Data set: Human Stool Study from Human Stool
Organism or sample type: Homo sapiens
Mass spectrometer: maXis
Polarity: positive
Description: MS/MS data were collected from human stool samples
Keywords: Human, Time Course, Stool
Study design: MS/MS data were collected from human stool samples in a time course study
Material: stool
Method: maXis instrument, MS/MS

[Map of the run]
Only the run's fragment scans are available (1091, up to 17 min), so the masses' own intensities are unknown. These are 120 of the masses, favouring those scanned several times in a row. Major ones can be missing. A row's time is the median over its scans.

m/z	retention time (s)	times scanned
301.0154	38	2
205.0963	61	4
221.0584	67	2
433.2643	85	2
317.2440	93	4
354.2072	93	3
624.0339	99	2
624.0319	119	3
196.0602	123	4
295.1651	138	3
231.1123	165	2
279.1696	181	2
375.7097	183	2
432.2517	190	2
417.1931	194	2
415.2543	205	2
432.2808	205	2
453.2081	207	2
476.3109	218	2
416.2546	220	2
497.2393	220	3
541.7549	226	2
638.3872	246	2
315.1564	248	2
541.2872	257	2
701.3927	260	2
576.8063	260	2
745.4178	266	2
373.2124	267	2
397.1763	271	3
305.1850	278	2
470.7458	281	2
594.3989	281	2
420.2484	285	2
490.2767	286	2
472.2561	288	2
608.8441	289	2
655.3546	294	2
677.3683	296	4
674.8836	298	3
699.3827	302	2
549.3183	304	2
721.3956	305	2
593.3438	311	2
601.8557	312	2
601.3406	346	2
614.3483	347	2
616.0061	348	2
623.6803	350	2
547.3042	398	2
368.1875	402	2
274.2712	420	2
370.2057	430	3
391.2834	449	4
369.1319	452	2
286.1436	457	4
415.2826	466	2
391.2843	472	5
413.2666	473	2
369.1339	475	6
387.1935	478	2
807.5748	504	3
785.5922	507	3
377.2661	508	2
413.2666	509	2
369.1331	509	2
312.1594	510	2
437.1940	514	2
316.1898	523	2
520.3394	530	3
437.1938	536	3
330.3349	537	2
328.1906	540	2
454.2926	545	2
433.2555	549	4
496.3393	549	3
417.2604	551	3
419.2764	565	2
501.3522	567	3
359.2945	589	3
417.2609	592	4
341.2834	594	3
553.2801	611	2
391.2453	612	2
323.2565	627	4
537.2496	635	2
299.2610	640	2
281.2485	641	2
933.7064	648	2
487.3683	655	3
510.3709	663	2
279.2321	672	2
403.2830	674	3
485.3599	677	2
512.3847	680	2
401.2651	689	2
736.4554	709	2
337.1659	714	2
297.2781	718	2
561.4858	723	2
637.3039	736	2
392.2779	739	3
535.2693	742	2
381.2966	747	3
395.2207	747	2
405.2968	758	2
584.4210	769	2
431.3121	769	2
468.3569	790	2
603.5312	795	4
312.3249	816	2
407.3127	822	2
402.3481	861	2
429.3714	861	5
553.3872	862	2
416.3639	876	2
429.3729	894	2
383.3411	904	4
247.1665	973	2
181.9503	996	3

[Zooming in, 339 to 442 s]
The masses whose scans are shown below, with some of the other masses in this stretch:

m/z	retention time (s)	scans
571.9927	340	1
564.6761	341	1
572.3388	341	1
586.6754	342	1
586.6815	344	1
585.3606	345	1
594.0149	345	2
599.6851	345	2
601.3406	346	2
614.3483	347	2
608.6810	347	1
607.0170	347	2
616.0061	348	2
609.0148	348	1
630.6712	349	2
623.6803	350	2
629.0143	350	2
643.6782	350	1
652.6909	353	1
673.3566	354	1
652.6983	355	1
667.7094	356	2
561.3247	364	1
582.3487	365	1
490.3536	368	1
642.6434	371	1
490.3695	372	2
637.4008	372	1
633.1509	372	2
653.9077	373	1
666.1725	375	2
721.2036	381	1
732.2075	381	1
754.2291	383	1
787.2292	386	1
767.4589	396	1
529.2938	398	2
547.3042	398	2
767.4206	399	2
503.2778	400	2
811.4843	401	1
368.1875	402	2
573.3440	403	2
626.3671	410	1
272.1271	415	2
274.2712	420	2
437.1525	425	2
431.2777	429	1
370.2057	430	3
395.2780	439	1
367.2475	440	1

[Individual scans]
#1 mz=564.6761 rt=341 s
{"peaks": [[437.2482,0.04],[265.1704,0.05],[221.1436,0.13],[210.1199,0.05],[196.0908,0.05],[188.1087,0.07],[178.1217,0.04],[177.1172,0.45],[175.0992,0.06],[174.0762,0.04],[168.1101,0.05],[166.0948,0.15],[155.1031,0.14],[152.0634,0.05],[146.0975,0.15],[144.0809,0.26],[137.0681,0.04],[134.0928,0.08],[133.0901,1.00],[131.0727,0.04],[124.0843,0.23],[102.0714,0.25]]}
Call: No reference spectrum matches. Formula: undetermined. Fragments with one fitting formula: 146.0975 C10H12N+, 144.0809 C10H10N+.

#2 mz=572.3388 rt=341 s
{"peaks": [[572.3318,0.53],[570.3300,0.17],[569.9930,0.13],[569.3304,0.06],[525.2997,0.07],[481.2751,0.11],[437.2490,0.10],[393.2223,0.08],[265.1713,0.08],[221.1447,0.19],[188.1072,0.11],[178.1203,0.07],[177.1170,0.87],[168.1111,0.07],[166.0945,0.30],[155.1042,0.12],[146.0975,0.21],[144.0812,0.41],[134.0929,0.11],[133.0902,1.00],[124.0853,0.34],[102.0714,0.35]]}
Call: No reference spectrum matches. Formula: undetermined. Neutral losses: C3H9NO2 to 481.2751. Fragments with one fitting formula: 146.0975 C10H12N+, 144.0812 C10H10N+.

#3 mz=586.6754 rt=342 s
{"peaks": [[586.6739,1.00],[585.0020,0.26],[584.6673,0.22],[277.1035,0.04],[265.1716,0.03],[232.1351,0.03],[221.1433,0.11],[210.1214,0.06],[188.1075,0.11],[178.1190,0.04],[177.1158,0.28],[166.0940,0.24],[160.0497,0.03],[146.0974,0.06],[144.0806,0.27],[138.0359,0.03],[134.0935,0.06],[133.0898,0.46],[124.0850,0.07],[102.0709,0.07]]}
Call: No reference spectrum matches. Formula: undetermined. Fragments with one fitting formula: 146.0974 C10H12N+, 144.0806 C10H10N+.

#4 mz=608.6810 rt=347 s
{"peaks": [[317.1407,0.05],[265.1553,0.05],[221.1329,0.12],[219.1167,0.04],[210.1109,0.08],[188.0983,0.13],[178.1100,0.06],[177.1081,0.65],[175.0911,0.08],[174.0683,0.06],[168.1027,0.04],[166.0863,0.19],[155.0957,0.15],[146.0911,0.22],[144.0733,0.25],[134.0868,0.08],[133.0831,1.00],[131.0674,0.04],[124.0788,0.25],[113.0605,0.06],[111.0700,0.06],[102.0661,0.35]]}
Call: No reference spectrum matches. Formula: undetermined. Fragments with one fitting formula: 146.0911 C5H12N3O2+, 113.0605 C6H9O2+.

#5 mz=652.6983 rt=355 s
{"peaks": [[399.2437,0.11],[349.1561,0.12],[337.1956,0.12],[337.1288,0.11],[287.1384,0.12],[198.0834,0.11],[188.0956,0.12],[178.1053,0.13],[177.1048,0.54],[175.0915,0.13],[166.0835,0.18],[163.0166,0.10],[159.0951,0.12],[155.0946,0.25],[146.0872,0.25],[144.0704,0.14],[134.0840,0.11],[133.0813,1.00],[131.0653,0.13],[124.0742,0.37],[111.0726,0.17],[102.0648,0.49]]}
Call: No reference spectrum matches. Formula: undetermined. Fragments with one fitting formula: 102.0648 C3H8N3O+.

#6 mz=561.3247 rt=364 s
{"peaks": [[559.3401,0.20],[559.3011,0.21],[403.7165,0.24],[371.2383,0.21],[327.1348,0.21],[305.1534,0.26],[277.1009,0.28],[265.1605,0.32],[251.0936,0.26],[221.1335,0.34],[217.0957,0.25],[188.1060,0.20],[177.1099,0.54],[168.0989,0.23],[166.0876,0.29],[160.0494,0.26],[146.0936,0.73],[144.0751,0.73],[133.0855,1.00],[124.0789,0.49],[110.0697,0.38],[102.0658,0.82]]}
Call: Best ion formula, uncertain: C28H49O11+. The call may need more than this one scan. Much of the strong signal is not assigned to this ion.

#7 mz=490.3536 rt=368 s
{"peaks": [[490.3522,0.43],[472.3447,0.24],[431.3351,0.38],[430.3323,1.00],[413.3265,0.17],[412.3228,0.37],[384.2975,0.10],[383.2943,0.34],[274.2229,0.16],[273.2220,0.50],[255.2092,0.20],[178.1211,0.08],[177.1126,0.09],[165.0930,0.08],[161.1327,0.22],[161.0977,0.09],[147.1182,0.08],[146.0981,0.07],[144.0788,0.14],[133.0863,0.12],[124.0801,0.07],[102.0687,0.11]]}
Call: Likely formula C29H47NO5 ([M+H]+, ion C29H48NO5+). Confidence 0.91.
Fragment ions: 161.1327 C12H17+ | 178.1211 C11H16NO+ | 255.2092 C19H27+ | 273.2220 C19H29O+ | 383.2943 C26H39O2+ | 412.3228 C27H42NO2+ (C2H6O3 lost) | 430.3323 C27H44NO3+ (C2H4O2 lost) | 472.3447 C29H46NO4+ (H2O lost) | 490.3522 C29H48NO5+ precursor
Chance of each structure for C29H47NO5 [M+H]+: CC(=O)OC1CC(CO)CNC12OC1CC3C4CCC5CC(O)CCC5(C)C4CCC3(C)C1C2C (in silico): 0.15 | CC(=O)OC1CCC2(C)C(CCC3C2CCC2(C)C3CC3OC4(NCC(CO)CC4O)C(C)C32)C1 (in silico): 0.03 | none of these: 0.82

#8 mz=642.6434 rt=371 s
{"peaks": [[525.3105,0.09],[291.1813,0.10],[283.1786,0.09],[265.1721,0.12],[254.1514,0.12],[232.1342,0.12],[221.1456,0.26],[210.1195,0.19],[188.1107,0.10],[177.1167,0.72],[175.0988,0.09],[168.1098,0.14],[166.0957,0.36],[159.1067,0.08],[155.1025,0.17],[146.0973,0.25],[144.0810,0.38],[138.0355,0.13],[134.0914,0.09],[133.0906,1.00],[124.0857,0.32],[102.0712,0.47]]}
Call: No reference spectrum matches. Formula: undetermined. Fragments with one fitting formula: 146.0973 C10H12N+, 144.0810 C10H10N+.

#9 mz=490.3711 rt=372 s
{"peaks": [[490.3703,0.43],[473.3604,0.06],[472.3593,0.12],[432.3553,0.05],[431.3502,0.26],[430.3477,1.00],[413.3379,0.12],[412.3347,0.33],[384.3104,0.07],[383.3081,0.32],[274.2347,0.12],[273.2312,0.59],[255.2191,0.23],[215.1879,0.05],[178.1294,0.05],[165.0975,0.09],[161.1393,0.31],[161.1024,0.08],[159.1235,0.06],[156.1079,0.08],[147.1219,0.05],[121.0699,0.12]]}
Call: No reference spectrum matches. Formula: undetermined. Neutral losses: H2O to 472.3593. Fragments with one fitting formula: 161.1393 C6H17N4O+.

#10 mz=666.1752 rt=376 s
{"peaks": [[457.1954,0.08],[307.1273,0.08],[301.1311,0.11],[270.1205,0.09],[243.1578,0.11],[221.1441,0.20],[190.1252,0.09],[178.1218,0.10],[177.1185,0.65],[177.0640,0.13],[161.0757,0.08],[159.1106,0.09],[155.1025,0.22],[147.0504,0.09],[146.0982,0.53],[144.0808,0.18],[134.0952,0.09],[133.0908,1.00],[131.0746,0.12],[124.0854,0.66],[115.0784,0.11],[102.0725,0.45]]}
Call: Level 4: C27H26F3N7O10 | [M+H]+.
Fragment ions: 102.0725 C5H9FN+ | 146.0982 C7H13FNO+ | 177.0640 C7H8F3N2+ | 177.1185 C8H15F2N2+ | 190.1252 C9H17FNO2+

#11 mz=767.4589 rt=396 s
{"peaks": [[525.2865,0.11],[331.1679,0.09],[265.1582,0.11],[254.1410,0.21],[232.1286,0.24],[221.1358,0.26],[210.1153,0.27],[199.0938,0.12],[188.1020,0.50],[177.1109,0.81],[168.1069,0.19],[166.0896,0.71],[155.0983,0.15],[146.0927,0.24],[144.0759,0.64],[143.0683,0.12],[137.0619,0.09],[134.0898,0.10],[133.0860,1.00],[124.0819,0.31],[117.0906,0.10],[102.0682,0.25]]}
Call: [M+H]+ of C34H70O18; probably HO-PEG17-OH, OCCOCCOCCOCCOCCOCCOCCOCCOCCOCCOCCOCCOCCOCCOCCOCCOCCO or a near isomer. Much of the strong signal is not assigned to this ion.

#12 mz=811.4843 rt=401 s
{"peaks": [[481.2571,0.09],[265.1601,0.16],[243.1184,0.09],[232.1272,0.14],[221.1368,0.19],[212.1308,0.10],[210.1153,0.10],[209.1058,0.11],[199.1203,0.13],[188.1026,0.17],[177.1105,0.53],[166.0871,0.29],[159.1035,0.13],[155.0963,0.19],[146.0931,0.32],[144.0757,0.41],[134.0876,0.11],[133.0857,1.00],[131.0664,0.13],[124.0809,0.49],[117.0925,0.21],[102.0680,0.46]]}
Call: Best ion formula, uncertain: C36H75O19+. Confidence 0.52.
Fragment ions: 133.0857 C6H13O3+ | 177.1105 C8H17O4+ | 221.1368 C10H21O5+ | 243.1184 C19H15+ | 265.1601 C19H21O+
Chance of each structure for C36H74O19 [M+H]+: OCCOCCOCCOCCOCCOCCOCCOCCOCCOCCOCCOCCOCCOCCOCCOCCOCCOCCO: 0.41 | none of these: 0.59

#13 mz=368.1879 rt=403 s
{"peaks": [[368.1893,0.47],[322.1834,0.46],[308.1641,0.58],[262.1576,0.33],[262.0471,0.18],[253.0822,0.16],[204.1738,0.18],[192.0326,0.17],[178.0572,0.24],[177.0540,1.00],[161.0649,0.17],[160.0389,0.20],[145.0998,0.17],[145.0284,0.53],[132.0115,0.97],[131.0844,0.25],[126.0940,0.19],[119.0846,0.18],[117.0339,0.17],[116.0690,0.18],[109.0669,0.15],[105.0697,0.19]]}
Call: Likely formula C19H29NO4S ([M+H]+, ion C19H30NO4S+). This scan alone may not settle the call. Confidence 0.84.
Fragment ions: 105.0697 C8H9+ | 117.0339 C8H5O+ | 119.0846 C9H11+ | 131.0844 C10H11+ | 132.0115 C4H6NO2S+ | 145.0284 C9H5O2+ | 145.0998 C11H13+ | 160.0389 C9H6NO2+ | 177.0540 C10H9O3+ | 192.0326 C6H10NO4S+ | 204.1738 C14H22N+ | 262.1576 C19H20N+ | 322.1834 C18H28NO2S+ (CH2O2 lost) | 368.1893 C19H30NO4S+ precursor

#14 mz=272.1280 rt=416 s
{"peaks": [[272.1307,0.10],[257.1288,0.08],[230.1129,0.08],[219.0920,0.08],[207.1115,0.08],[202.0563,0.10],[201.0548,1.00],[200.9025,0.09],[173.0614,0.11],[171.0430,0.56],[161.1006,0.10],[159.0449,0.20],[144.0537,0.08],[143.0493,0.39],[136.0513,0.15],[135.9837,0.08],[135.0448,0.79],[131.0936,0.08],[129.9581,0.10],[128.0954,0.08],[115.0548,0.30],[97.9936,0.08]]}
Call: Level 3: C16H17NO3 | [M+H]+ | Piperyline or isomer | O=C(C=CC=Cc1ccc2c(c1)OCO2)N1CCCC1.
Fragment ions: 115.0548 C9H7+ | 135.0448 C8H7O2+ | 143.0493 C10H7O+ | 159.0449 C10H7O2+ | 171.0430 C11H7O2+ | 201.0548 C12H9O3+ (C4H9N lost) | 272.1307 C16H18NO3+ precursor

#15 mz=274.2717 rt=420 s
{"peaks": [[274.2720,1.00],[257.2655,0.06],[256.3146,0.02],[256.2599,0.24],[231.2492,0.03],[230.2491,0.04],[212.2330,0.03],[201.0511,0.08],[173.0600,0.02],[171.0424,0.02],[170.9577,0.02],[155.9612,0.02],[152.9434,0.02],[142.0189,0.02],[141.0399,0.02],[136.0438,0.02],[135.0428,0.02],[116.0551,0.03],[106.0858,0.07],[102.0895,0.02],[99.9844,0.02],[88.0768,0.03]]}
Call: Ion formula C16H36NO2+; adduct and structure open. This scan alone may not settle the call.

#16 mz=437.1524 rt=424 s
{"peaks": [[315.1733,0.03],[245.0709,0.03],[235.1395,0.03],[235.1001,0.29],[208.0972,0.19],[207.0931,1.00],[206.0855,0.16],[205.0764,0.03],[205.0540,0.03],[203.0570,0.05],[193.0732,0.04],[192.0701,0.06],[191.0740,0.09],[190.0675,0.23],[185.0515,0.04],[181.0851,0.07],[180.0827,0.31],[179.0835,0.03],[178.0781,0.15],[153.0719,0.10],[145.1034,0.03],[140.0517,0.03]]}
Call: [M+H]+ of C22H21ClN6O2: Losartan carboxylic acid, CCCCc1nc(Cl)c(C(=O)O)n1Cc1ccc(-c2ccccc2-c2nn[nH]n2)cc1. Confidence 0.97.
Fragment ions: 235.1001 C13H16ClN2+
Chance of each structure for C22H21ClN6O2 [M+H]+: Losartan carboxylic acid, CCCCc1nc(Cl)c(C(=O)O)n1Cc1ccc(-c2ccccc2-c2nn[nH]n2)cc1: 0.97 | none of these: 0.03

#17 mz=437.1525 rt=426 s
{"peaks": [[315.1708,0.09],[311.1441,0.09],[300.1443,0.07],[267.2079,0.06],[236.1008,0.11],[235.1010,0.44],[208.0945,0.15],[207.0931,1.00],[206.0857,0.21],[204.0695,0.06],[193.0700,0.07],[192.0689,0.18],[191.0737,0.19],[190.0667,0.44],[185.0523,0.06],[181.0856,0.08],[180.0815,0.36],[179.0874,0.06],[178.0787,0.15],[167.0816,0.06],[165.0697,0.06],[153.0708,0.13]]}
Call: [M+H]+ of C22H21ClN6O2: Losartan carboxylic acid, CCCCc1nc(Cl)c(C(=O)O)n1Cc1ccc(-c2ccccc2-c2nn[nH]n2)cc1. Confidence 0.94.
Fragment ions: 153.0708 C12H9+ | 165.0697 C13H9+ | 180.0815 C13H10N+ | 235.1010 C13H16ClN2+ | 300.1443 C15H18N5O2+
Chance of each structure for C22H21ClN6O2 [M+H]+: Losartan carboxylic acid, CCCCc1nc(Cl)c(C(=O)O)n1Cc1ccc(-c2ccccc2-c2nn[nH]n2)cc1: 0.94 | none of these: 0.06

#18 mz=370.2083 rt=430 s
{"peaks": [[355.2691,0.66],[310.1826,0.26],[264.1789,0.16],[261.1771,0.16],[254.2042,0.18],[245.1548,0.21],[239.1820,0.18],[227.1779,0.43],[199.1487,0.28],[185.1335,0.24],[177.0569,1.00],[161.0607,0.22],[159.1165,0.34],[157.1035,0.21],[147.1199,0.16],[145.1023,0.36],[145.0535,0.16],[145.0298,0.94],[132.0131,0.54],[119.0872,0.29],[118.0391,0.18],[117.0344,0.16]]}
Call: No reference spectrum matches. Formula: undetermined. Fragments with one fitting formula: 159.1165 C12H15+, 145.1023 C11H13+.

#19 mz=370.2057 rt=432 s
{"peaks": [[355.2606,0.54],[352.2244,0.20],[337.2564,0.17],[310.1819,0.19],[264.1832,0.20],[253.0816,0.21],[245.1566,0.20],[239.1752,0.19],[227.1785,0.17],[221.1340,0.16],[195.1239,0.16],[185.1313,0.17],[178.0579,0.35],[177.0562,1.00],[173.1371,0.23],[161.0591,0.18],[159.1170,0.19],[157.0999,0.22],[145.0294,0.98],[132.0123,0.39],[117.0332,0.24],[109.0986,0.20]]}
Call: Best ion formula, uncertain: C19H32NO4S+. This scan alone may not settle the call.

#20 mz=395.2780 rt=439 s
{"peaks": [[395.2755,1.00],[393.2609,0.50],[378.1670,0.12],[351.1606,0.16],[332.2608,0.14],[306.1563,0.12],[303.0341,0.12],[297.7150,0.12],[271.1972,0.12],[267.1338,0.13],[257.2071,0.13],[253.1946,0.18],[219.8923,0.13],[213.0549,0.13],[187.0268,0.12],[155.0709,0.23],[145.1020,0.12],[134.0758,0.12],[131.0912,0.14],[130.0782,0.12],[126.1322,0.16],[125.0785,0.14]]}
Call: Best ion formula, uncertain: C23H39O5+. Much of the strong signal is not assigned to this ion.

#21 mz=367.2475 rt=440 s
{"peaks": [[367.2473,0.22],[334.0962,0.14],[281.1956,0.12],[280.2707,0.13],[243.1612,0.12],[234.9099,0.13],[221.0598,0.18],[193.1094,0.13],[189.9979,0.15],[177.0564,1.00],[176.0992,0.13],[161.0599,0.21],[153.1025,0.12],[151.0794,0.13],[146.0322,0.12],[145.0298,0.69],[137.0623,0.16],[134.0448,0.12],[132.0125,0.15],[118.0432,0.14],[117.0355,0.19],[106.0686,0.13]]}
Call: Best ion formula, uncertain: C21H35O5+. Much of the strong signal is not assigned to this ion.

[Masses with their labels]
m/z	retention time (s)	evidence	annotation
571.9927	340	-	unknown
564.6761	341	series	probably an ethoxylated polymer, one of a series 44.026 Da apart in neutral mass
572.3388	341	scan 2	unknown
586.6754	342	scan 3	unknown
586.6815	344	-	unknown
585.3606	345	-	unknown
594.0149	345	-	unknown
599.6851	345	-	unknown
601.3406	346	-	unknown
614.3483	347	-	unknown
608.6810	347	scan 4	unknown
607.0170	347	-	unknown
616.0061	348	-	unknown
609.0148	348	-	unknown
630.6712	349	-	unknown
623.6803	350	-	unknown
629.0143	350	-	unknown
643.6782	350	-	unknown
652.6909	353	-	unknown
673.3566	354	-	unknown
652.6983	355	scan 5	unknown
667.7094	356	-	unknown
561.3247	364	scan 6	tentatively C28H49O11+ (the spectrum may be mixed)
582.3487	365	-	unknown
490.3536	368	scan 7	probably C29H47NO5 [M+H]+
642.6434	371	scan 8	unknown
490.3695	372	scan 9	unknown
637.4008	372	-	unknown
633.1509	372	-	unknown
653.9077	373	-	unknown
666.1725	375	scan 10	probably C27H26F3N7O10 [M+H]+
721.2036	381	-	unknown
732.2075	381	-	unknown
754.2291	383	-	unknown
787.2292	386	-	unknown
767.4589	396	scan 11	likely HO-PEG17-OH or an isomer, C34H70O18 [M+H]+ (the spectrum may be mixed), usually a lab contaminant
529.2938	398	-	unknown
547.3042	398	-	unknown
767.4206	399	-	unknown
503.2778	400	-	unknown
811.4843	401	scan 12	tentatively C36H75O19+, in a PEG-type series, so probably a contaminant
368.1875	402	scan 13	probably C19H29NO4S [M+H]+
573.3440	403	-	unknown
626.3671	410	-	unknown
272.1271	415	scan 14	tentatively Piperyline or an isomer, C16H17NO3 [M+H]+
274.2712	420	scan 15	probably C16H36NO2+
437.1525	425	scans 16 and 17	Losartan carboxylic acid, C22H21ClN6O2 [M+H]+
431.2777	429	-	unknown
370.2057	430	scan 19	tentatively C19H32NO4S+
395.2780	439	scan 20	tentatively C23H39O5+ (the spectrum may be mixed)
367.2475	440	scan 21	tentatively C21H35O5+ (the spectrum may be mixed)